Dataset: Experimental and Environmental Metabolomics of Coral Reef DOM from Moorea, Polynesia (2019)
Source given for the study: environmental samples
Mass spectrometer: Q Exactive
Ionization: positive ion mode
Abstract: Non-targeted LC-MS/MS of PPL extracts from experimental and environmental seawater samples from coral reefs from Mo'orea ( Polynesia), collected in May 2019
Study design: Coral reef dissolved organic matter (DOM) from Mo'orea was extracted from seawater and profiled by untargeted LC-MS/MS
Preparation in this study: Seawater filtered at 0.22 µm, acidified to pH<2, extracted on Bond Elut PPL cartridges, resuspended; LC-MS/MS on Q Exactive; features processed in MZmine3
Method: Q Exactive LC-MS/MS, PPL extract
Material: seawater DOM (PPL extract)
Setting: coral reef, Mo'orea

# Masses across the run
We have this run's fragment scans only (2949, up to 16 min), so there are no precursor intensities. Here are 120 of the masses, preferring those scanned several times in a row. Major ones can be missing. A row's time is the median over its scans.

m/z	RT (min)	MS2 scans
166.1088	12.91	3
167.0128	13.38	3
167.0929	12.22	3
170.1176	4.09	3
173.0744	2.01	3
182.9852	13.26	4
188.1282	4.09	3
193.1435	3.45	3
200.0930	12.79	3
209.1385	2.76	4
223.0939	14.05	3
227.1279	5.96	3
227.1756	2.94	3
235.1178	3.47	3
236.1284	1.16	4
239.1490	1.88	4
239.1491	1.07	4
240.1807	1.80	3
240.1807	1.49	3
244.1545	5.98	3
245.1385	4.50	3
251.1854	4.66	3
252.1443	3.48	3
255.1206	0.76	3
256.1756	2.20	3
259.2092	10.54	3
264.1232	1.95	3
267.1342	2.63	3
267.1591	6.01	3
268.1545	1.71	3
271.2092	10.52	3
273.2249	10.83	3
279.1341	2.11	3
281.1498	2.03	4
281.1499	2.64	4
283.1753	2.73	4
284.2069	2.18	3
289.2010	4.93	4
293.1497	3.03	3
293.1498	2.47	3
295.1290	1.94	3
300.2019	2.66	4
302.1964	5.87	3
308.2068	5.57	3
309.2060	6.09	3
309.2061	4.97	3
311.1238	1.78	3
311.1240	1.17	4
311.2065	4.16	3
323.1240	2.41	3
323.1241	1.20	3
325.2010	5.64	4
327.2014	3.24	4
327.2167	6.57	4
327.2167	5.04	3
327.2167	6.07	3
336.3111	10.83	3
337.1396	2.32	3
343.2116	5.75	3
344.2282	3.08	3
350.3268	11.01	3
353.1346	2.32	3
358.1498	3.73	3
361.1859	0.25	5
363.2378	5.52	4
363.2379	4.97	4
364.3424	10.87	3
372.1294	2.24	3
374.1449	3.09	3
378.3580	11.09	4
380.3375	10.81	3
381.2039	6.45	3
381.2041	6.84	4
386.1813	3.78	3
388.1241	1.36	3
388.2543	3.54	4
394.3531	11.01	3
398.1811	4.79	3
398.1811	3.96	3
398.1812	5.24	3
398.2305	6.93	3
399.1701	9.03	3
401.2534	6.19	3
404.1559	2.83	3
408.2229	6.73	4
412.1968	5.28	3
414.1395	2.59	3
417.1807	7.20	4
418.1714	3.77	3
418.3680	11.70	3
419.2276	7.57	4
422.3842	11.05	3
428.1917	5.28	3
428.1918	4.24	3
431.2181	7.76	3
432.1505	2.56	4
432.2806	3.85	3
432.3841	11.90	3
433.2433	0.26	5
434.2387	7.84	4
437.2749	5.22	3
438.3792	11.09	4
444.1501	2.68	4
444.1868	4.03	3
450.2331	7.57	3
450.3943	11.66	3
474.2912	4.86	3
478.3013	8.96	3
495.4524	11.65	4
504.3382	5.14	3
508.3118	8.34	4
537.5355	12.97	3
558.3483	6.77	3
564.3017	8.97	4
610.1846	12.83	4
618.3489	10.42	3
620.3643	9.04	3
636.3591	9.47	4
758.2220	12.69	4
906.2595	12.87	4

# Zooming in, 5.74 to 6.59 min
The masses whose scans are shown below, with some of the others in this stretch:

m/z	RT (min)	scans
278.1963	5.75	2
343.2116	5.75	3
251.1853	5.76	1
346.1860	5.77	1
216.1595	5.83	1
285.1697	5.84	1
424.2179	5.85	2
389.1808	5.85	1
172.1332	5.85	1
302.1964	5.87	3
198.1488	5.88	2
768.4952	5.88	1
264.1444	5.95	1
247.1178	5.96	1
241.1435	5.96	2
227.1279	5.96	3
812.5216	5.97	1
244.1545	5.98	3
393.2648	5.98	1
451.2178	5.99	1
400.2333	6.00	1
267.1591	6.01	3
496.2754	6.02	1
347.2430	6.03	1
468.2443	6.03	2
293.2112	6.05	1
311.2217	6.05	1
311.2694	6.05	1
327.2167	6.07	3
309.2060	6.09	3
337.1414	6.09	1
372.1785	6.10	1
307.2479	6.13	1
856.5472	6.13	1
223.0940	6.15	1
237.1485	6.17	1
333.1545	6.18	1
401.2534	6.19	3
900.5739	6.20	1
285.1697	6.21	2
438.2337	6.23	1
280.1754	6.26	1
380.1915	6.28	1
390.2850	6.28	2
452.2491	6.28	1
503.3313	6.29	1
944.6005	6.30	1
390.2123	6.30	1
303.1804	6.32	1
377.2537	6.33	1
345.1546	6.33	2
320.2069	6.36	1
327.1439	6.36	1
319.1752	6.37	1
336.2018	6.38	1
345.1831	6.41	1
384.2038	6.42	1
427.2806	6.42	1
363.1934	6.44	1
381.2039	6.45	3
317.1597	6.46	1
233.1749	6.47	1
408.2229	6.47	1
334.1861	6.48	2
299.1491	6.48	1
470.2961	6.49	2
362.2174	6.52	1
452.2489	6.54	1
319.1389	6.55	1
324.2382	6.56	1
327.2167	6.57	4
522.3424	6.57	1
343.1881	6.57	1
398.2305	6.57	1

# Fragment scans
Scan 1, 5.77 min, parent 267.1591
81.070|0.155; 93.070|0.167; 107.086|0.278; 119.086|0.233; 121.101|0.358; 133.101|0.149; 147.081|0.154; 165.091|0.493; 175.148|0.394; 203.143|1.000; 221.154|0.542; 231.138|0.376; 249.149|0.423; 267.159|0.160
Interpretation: Composition C15H23O4+; not identified further. Class: Prenol lipids.
Fragment ions: 81.070 C6H9+; 93.070 C7H9+; 107.086 C8H11+; 119.086 C9H11+; 121.101 C9H13+; 133.101 C10H13+; 147.081 C10H11O+; 165.091 C10H13O2+; 175.148 C13H19+; 203.143 C14H19O+; 221.154 C14H21O2+; 231.138 C15H19O2+; 249.149 C15H21O3+; 267.159 C15H23O4+ precursor

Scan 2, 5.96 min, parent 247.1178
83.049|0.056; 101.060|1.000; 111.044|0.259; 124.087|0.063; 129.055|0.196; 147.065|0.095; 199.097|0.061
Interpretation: Tentative composition C11H19O6+.
Fragment ions: 83.049 C5H7O+; 101.060 C5H9O2+; 111.044 C6H7O2+; 147.065 C6H11O4+; 199.097 C10H15O4+

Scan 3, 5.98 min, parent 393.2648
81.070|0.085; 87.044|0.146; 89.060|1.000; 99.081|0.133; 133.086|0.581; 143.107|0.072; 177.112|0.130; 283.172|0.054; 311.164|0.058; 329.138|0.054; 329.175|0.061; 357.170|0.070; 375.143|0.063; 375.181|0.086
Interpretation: Tentative composition C23H37O5+.
Fragment ions: 81.070 C6H9+; 87.044 C4H7O2+; 99.081 C6H11O+; 143.107 C8H15O2+

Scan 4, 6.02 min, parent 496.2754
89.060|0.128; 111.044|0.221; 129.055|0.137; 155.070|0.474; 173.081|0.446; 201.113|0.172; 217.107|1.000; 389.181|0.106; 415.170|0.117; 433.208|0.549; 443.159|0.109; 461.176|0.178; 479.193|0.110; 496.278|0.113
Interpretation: Tentative composition C22H42NO11+.
Fragment ions: 89.060 C4H9O2+; 111.044 C6H7O2+; 155.070 C8H11O3+; 173.081 C8H13O4+; 201.113 C10H17O4+; 217.107 C10H17O5+; 433.208 C20H33O10+; 496.278 C22H42NO11+ precursor

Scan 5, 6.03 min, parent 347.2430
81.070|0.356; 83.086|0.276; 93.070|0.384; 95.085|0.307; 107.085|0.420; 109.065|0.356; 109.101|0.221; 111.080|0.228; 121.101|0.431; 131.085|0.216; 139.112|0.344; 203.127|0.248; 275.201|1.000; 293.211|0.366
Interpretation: Tentatively the lipid FA 18:1;O4 (C18H34O6, [M+H]+).
Fragment ions: 81.070 C6H9+; 83.086 C6H11+; 93.070 C7H9+; 95.085 C7H11+; 107.085 C8H11+; 109.065 C7H9O+; 109.101 C8H13+; 111.080 C7H11O+; 121.101 C9H13+; 131.085 C10H11+; 139.112 C9H15O+; 203.127 C10H19O4+; 275.201 C18H27O2+; 293.211 C18H29O3+

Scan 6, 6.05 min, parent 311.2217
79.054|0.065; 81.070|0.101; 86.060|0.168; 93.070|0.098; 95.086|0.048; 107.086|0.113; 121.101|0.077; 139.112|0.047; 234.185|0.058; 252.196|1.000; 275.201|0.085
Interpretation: C18H31O4+; most likely C18H30O4 as [M+H]+. No structure assigned. Much of the strong signal is not assigned to this ion.

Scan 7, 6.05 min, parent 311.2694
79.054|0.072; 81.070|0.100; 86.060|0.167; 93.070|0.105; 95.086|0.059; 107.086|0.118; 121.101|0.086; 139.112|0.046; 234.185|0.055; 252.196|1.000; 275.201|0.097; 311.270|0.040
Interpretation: Composition C18H35N2O2+; not identified further.
Fragment ions: 79.054 C6H7+; 81.070 C6H9+; 86.060 C4H8NO+; 93.070 C7H9+; 95.086 C7H11+; 107.086 C8H11+; 121.101 C9H13+; 139.112 C9H15O+; 234.185 C15H24NO+; 252.196 C15H26NO2+; 311.270 C18H35N2O2+ precursor

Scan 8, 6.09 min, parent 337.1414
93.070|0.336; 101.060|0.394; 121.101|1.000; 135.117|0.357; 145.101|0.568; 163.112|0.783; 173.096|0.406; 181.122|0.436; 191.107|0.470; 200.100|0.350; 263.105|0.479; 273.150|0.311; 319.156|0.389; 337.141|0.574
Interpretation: Tentative composition C16H26KO5+. Another ion of the same compound would help confirm this.
Fragment ions: 93.070 C7H9+; 101.060 C5H9O2+; 121.101 C9H13+; 135.117 C10H15+; 145.101 C11H13+; 163.112 C11H15O+; 173.096 C12H13O+; 181.122 C11H17O2+; 191.107 C12H15O2+; 263.105 C13H20KO3+; 337.141 C16H26KO5+ precursor

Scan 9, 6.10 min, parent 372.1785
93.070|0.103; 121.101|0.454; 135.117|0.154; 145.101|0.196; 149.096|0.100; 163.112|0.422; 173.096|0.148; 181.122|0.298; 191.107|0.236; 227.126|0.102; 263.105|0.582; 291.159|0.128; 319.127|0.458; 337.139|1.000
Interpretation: Small ions: 163.112 C11H15O+, 149.096 C10H13O+, 145.101 C11H13+, 135.117 C10H15+, 121.101 C9H13+, 93.070 C7H9+.

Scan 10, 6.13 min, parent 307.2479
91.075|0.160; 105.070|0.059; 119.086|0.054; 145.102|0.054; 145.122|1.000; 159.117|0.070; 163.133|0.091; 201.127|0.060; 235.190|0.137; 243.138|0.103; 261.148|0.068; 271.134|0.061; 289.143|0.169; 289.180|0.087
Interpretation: Tentative composition C16H35O5+. This scan alone may not settle the call.
Fragment ions: 91.075 C4H11O2+; 105.070 C8H9+; 119.086 C9H11+; 145.102 C11H13+; 145.122 C8H17O2+; 159.117 C12H15+; 163.133 C8H19O3+; 235.190 C12H27O4+

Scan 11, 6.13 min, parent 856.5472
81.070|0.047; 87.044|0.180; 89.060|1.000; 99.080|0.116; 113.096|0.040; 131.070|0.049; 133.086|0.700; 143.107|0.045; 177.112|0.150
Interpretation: Tentative composition C38H82NO19+. Class: Organooxygen compounds.
Possible structures for C38H78O19 [M+NH4]+ (probability): 8% CCC(CO)(COCCOCCOCCOCCOCCOCCOCCOCCO)COCCOCCOCCOCCOCCOCCOCCOCCO (in silico); 4% OCCOCCOCCOCCOCCOCCOCCOCCOCCCCOCCOCCOCCOCCOCCOCCOCCOCCOCCO; 88% not listed
Fragment ions: 81.070 C6H9+; 87.044 C4H7O2+; 89.060 C4H9O2+; 99.080 C6H11O+; 113.096 C7H13O+; 131.070 C6H11O3+; 133.086 C6H13O3+; 143.107 C8H15O2+; 177.112 C8H17O4+

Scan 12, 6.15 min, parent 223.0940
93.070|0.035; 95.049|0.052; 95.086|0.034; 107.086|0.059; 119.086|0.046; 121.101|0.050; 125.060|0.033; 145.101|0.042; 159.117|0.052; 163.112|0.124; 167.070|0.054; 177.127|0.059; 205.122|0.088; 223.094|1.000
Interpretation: C10H16NaO4+; most likely C10H16O4 as [M+Na]+. No structure assigned.
Fragment ions: 93.070 C7H9+; 95.049 C6H7O+; 95.086 C7H11+; 107.086 C8H11+; 119.086 C9H11+; 121.101 C9H13+; 125.060 C7H9O2+; 167.070 C9H11O3+; 223.094 C10H16NaO4+ precursor

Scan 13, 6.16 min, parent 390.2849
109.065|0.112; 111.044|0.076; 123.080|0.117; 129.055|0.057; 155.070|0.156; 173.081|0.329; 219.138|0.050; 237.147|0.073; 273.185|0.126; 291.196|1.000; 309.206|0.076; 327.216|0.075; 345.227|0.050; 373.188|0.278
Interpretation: C20H40NO6+; most likely C20H36O6 as [M+NH4]+. No structure assigned.
Fragment ions: 109.065 C7H9O+; 111.044 C6H7O2+; 123.080 C8H11O+; 155.070 C8H11O3+; 173.081 C8H13O4+; 273.185 C18H25O2+; 291.196 C18H27O3+; 309.206 C18H29O4+; 327.216 C18H31O5+; 345.227 C18H33O6+

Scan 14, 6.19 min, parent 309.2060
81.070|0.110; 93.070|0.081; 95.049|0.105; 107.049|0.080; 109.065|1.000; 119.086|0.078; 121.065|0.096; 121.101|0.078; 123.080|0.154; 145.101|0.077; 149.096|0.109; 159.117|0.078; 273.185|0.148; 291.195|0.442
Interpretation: Tentatively 16-B1-PhytoP (LMFA02030004), CCC(O)C=CC1=C(CCCCCCCC(=O)O)C(=O)CC1 or a related isomer (C18H28O4, [M+H]+).
Fragment ions: 81.070 C6H9+; 93.070 C7H9+; 95.049 C6H7O+; 107.049 C7H7O+; 109.065 C7H9O+; 119.086 C9H11+; 121.065 C8H9O+; 121.101 C9H13+; 123.080 C8H11O+; 145.101 C11H13+; 149.096 C10H13O+; 159.117 C12H15+; 273.185 C18H25O2+; 291.195 C18H27O3+

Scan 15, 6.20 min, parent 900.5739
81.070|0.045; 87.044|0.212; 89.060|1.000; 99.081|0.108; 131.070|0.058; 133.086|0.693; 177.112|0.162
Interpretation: Tentative composition C40H86NO20+.
Fragment ions: 81.070 C6H9+; 87.044 C4H7O2+; 89.060 C4H9O2+; 99.081 C6H11O+; 131.070 C6H11O3+; 133.086 C6H13O3+; 177.112 C8H17O4+

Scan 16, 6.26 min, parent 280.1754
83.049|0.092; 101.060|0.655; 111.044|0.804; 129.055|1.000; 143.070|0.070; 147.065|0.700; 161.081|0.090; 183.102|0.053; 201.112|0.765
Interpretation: C12H26NO6+; most likely C12H22O6 as [M+NH4]+. No structure assigned.
Fragment ions: 83.049 C5H7O+; 101.060 C5H9O2+; 111.044 C6H7O2+; 143.070 C7H11O3+; 147.065 C6H11O4+; 161.081 C7H13O4+; 183.102 C10H15O3+; 201.112 C10H17O4+

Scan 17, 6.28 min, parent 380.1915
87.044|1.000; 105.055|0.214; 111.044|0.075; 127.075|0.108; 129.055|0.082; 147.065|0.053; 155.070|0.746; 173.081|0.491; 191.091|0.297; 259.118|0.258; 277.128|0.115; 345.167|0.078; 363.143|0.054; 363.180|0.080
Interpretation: [M+NH4]+ of C16H26O9; best candidate, uncertain: CC(O)CC(=O)OC(C)CC(=O)OC(C)CC(=O)OC(C)CC(=O)O.
Possible structures for C16H26O9 [M+NH4]+ (probability): 70% CC(O)CC(=O)OC(C)CC(=O)OC(C)CC(=O)OC(C)CC(=O)O; 30% not listed
Fragment ions: 87.044 C4H7O2+; 105.055 C4H9O3+; 111.044 C6H7O2+; 127.075 C7H11O2+; 147.065 C6H11O4+; 155.070 C8H11O3+; 173.081 C8H13O4+; 191.091 C8H15O5+; 259.118 C12H19O6+; 277.128 C12H21O7+

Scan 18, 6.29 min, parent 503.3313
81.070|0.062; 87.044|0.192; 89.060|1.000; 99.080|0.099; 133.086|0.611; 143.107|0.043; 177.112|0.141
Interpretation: Small ions: 133.086 C6H13O3+, 99.080 C6H11O+, 89.060 C4H9O2+, 87.044 C4H7O2+, 81.070 C6H9+.

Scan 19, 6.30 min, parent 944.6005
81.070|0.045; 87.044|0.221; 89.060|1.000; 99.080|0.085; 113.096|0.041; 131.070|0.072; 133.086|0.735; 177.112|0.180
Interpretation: Tentative composition C42H90NO21+.
Fragment ions: 81.070 C6H9+; 87.044 C4H7O2+; 89.060 C4H9O2+; 99.080 C6H11O+; 113.096 C7H13O+; 131.070 C6H11O3+; 133.086 C6H13O3+; 177.112 C8H17O4+

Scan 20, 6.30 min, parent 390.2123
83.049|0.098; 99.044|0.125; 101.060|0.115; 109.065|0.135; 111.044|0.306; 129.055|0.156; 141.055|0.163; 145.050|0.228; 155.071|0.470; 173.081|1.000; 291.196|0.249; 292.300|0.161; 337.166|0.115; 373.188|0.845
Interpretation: C18H32NO8+; most likely C18H28O8 as [M+NH4]+. No structure assigned.
Fragment ions: 83.049 C5H7O+; 99.044 C5H7O2+; 101.060 C5H9O2+; 109.065 C7H9O+; 111.044 C6H7O2+; 141.055 C7H9O3+; 145.050 C6H9O4+; 155.071 C8H11O3+; 173.081 C8H13O4+; 337.166 C18H25O6+

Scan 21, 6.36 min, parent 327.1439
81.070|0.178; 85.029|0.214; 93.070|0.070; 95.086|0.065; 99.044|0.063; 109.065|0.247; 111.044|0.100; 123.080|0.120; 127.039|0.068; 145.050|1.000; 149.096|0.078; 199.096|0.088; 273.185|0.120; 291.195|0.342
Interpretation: Tentative composition C16H23O7+.
Fragment ions: 81.070 C6H9+; 85.029 C4H5O2+; 93.070 C7H9+; 95.086 C7H11+; 99.044 C5H7O2+; 109.065 C7H9O+; 111.044 C6H7O2+; 123.080 C8H11O+; 127.039 C6H7O3+; 145.050 C6H9O4+; 149.096 C10H13O+; 199.096 C10H15O4+

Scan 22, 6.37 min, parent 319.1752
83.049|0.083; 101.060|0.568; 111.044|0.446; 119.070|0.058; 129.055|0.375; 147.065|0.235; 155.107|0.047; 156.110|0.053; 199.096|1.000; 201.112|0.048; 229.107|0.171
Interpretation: C15H27O7+; most likely C15H26O7 as [M+H]+. No structure assigned.
Fragment ions: 83.049 C5H7O+; 101.060 C5H9O2+; 111.044 C6H7O2+; 119.070 C5H11O3+; 147.065 C6H11O4+; 155.107 C9H15O2+; 199.096 C10H15O4+; 201.112 C10H17O4+; 229.107 C11H17O5+

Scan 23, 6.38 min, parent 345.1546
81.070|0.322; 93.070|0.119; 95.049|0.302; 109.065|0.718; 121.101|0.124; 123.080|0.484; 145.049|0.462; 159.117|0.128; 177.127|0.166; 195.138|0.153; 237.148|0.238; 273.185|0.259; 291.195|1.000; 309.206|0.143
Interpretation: C16H25O8+; most likely C16H24O8 as [M+H]+. No structure assigned. This scan alone may not settle the call.
Fragment ions: 81.070 C6H9+; 93.070 C7H9+; 95.049 C6H7O+; 109.065 C7H9O+; 121.101 C9H13+; 123.080 C8H11O+; 145.049 C6H9O4+; 159.117 C12H15+; 177.127 C12H17O+; 195.138 C12H19O2+

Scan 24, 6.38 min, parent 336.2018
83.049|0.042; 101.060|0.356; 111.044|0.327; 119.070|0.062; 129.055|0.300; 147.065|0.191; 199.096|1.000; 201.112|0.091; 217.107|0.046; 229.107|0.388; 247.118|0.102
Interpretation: Elutes with scan 22, and together they fit one molecule, C15H26O7, as [M+H]+ there and [M+NH4]+ here. So this ion is probably C15H30NO7+.

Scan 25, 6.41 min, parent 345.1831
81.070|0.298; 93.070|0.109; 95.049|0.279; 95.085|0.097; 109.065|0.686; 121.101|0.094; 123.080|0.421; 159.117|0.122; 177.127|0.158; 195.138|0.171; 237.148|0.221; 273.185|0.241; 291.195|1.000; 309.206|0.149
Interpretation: Neutral losses: HCl to 309.206. Small ions: 159.117 C12H15+, 123.080 C8H11O+, 121.101 C9H13+, 109.065 C7H9O+, 95.085 C7H11+, 95.049 C6H7O+, 93.070 C7H9+, 81.070 C6H9+.

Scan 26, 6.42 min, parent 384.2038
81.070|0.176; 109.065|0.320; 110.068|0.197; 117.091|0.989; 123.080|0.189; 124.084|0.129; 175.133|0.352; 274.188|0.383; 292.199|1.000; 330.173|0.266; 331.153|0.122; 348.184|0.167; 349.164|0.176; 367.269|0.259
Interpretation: Neutral losses: 2 H2O to 348.184, 3 H2O to 330.173. Small ions: 123.080 C8H11O+, 117.091 C6H13O2+, 109.065 C7H9O+, 81.070 C6H9+.

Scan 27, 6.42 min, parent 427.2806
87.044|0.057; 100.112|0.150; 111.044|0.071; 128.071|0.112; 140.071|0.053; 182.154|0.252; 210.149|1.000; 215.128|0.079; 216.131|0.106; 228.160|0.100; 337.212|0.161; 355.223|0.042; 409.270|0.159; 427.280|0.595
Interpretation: C22H39N2O6+; most likely C22H38N2O6 as [M+H]+. No structure assigned.
Possible structures for C22H38N2O6 [M+H]+ (probability): 21% O=C1CCCCC(=O)OCCCCOC(=O)CCCCC(=O)NCCCCCCN1 (in silico); 79% not listed
Fragment ions: 87.044 C4H7O2+; 100.112 C6H14N+; 111.044 C6H7O2+; 128.071 C6H10NO2+; 140.071 C7H10NO2+; 182.154 C11H20NO+; 210.149 C12H20NO2+; 215.128 C11H19O4+; 228.160 C12H22NO3+; 337.212 C18H29N2O4+; 355.223 C18H31N2O5+; 409.270 C22H37N2O5+; 427.280 C22H39N2O6+ precursor

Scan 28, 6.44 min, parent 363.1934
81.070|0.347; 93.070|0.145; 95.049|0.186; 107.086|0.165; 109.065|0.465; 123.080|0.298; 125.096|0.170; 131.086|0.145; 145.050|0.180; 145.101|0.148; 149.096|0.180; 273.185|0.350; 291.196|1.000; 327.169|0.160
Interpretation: Candidate ion formulas, none certain: C19H32KO4+, score 0.17; C22H28NaO3+, score 0.11. Small ions: 149.096 C10H13O+, 145.101 C11H13+, 145.050 C6H9O4+, 131.086 C10H11+, 125.096 C8H13O+, 123.080 C8H11O+, 109.065 C7H9O+, 107.086 C8H11+, 95.049 C6H7O+, 93.070 C7H9+, 81.070 C6H9+.

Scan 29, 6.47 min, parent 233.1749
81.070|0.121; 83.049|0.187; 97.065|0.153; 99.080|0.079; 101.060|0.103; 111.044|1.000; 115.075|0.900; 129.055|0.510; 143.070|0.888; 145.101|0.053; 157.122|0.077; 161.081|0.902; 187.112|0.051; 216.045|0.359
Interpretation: C12H25O4+; most likely C12H24O4 as [M+H]+. No structure assigned.
Fragment ions: 81.070 C6H9+; 83.049 C5H7O+; 97.065 C6H9O+; 99.080 C6H11O+; 101.060 C5H9O2+; 111.044 C6H7O2+; 115.075 C6H11O2+; 145.101 C11H13+; 157.122 C9H17O2+; 161.081 C7H13O4+

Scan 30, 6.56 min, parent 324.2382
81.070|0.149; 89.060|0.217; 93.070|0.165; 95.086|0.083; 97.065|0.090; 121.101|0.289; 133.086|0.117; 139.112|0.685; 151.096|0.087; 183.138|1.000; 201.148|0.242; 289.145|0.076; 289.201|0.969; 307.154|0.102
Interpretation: C15H34NO6+; most likely C15H30O6 as [M+NH4]+. No structure assigned.
Possible structures for C15H30O6 [M+NH4]+ (probability): 7% O=C(CCCCCCCCO)OCCOCCOCCO (in silico); 3% O=C(O)CCCCCCCCOCCOCCOCCO (in silico); 90% not listed
Fragment ions: 81.070 C6H9+; 89.060 C4H9O2+; 93.070 C7H9+; 95.086 C7H11+; 97.065 C6H9O+; 121.101 C9H13+; 133.086 C6H13O3+; 139.112 C9H15O+; 151.096 C6H15O4+; 289.201 C15H29O5+

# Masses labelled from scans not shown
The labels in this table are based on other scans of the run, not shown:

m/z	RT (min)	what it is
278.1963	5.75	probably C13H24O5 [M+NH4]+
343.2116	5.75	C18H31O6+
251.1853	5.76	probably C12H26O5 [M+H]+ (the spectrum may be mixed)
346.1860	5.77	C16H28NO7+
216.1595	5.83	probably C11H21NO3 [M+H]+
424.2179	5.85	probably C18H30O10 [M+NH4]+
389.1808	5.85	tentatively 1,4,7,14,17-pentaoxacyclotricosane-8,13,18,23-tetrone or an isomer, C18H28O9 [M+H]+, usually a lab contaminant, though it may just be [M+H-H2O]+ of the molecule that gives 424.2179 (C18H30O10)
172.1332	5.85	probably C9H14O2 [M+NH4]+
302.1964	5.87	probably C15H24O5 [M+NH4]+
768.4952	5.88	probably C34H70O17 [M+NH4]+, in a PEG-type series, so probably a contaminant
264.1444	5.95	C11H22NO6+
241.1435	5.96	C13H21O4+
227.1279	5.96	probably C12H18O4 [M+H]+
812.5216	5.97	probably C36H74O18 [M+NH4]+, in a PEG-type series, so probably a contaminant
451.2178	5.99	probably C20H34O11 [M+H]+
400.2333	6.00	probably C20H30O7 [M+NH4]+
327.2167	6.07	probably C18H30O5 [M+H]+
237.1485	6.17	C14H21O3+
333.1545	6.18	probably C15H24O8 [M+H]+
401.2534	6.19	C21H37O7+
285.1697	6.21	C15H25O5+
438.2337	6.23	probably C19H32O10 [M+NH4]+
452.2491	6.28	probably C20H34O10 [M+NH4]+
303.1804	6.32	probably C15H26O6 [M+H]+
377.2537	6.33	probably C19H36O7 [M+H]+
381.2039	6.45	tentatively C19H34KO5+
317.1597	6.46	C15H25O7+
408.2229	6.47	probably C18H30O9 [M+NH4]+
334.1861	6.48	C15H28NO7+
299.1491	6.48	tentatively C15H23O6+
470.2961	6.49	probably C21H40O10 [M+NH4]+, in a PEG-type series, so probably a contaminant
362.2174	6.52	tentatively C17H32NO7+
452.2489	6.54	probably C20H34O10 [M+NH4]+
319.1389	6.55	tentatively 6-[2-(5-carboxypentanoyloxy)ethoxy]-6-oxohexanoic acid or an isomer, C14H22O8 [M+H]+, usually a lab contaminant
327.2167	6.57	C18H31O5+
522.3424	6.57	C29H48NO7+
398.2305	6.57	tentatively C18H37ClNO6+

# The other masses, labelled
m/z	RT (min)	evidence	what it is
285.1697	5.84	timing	probably [M+H]+ of the molecule that gives 302.1964 (C15H24O5)
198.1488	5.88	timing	probably [M+H-H2O]+ of the molecule that gives 216.1595 (C11H21NO3)
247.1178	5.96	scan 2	tentatively C11H19O6+
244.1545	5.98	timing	probably [M+NH4]+ of the molecule that gives 227.1279 (C12H18O4)
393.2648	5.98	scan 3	tentatively C23H37O5+
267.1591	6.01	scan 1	C15H23O4+
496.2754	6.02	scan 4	tentatively C22H42NO11+
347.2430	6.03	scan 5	tentatively FA 18:1;O4, C18H34O6 [M+H]+
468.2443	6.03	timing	probably [M+NH4]+ of the molecule that gives 451.2178 (C20H34O11)
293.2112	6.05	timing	probably [M+H-H2O]+ of the molecule that gives 311.2217 (C18H30O4)
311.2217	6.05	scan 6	probably C18H30O4 [M+H]+ (the spectrum may be mixed)
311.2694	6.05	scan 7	C18H35N2O2+
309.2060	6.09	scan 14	tentatively 16-B1-PhytoP (LMFA02030004) or an isomer, C18H28O4 [M+H]+
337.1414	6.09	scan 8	tentatively C16H26KO5+
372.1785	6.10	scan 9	no label
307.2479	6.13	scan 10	tentatively C16H35O5+
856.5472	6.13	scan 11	tentatively C38H82NO19+, in a PEG-type series, so probably a contaminant
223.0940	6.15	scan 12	probably C10H16O4 [M+Na]+
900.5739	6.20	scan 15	tentatively C40H86NO20+, in a PEG-type series, so probably a contaminant
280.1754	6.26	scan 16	probably C12H22O6 [M+NH4]+
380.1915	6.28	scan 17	tentatively CC(O)CC(=O)OC(C)CC(=O)OC(C)CC(=O)OC(C)CC(=O)O, C16H26O9 [M+NH4]+
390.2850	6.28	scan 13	probably C20H36O6 [M+NH4]+
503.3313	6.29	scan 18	no label
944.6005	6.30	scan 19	tentatively C42H90NO21+, in a PEG-type series, so probably a contaminant
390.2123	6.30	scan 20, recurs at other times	probably C18H28O8 [M+NH4]+ (perhaps background, or a peak's tail)
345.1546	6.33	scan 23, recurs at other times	probably C16H24O8 [M+H]+ (perhaps background, or a peak's tail)
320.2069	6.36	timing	probably [M+NH4]+ of the molecule that gives 303.1804 (C15H26O6)
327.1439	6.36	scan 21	tentatively C16H23O7+
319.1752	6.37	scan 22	probably C15H26O7 [M+H]+
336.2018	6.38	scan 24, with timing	probably [M+NH4]+ of the molecule that gives 319.1752 (C15H26O7)
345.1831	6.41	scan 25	no label
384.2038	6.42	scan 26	no label
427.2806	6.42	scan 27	probably C22H38N2O6 [M+H]+
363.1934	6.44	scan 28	no label
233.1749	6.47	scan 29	probably C12H24O4 [M+H]+
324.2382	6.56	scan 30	probably C15H30O6 [M+NH4]+, in a PEG-type series, so probably a contaminant
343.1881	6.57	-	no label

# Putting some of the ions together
- At 5.83 min, 2 masses probably come from one molecule, C11H21NO3: 216.1595 [M+H]+ and 198.1488 [M+H-H2O]+.
- At 5.87 min, 2 masses probably come from one molecule, C15H24O5: 302.1964 [M+NH4]+ and 285.1697 [M+H]+.
- At 5.96 min, 2 masses probably come from one molecule, C12H18O4: 227.1279 [M+H]+ and 244.1545 [M+NH4]+.
- At 5.99 min, 2 masses probably come from one molecule, C20H34O11: 451.2178 [M+H]+ and 468.2443 [M+NH4]+.
- At 6.05 min, 2 masses probably come from one molecule, C18H30O4: 311.2217 [M+H]+ and 293.2112 [M+H-H2O]+.
- At 6.32 min, 2 masses probably come from one molecule, C15H26O6: 303.1804 [M+H]+ and 320.2069 [M+NH4]+.
- At 6.37 min, 2 masses probably come from one molecule, C15H26O7: 319.1752 [M+H]+ and 336.2018 [M+NH4]+.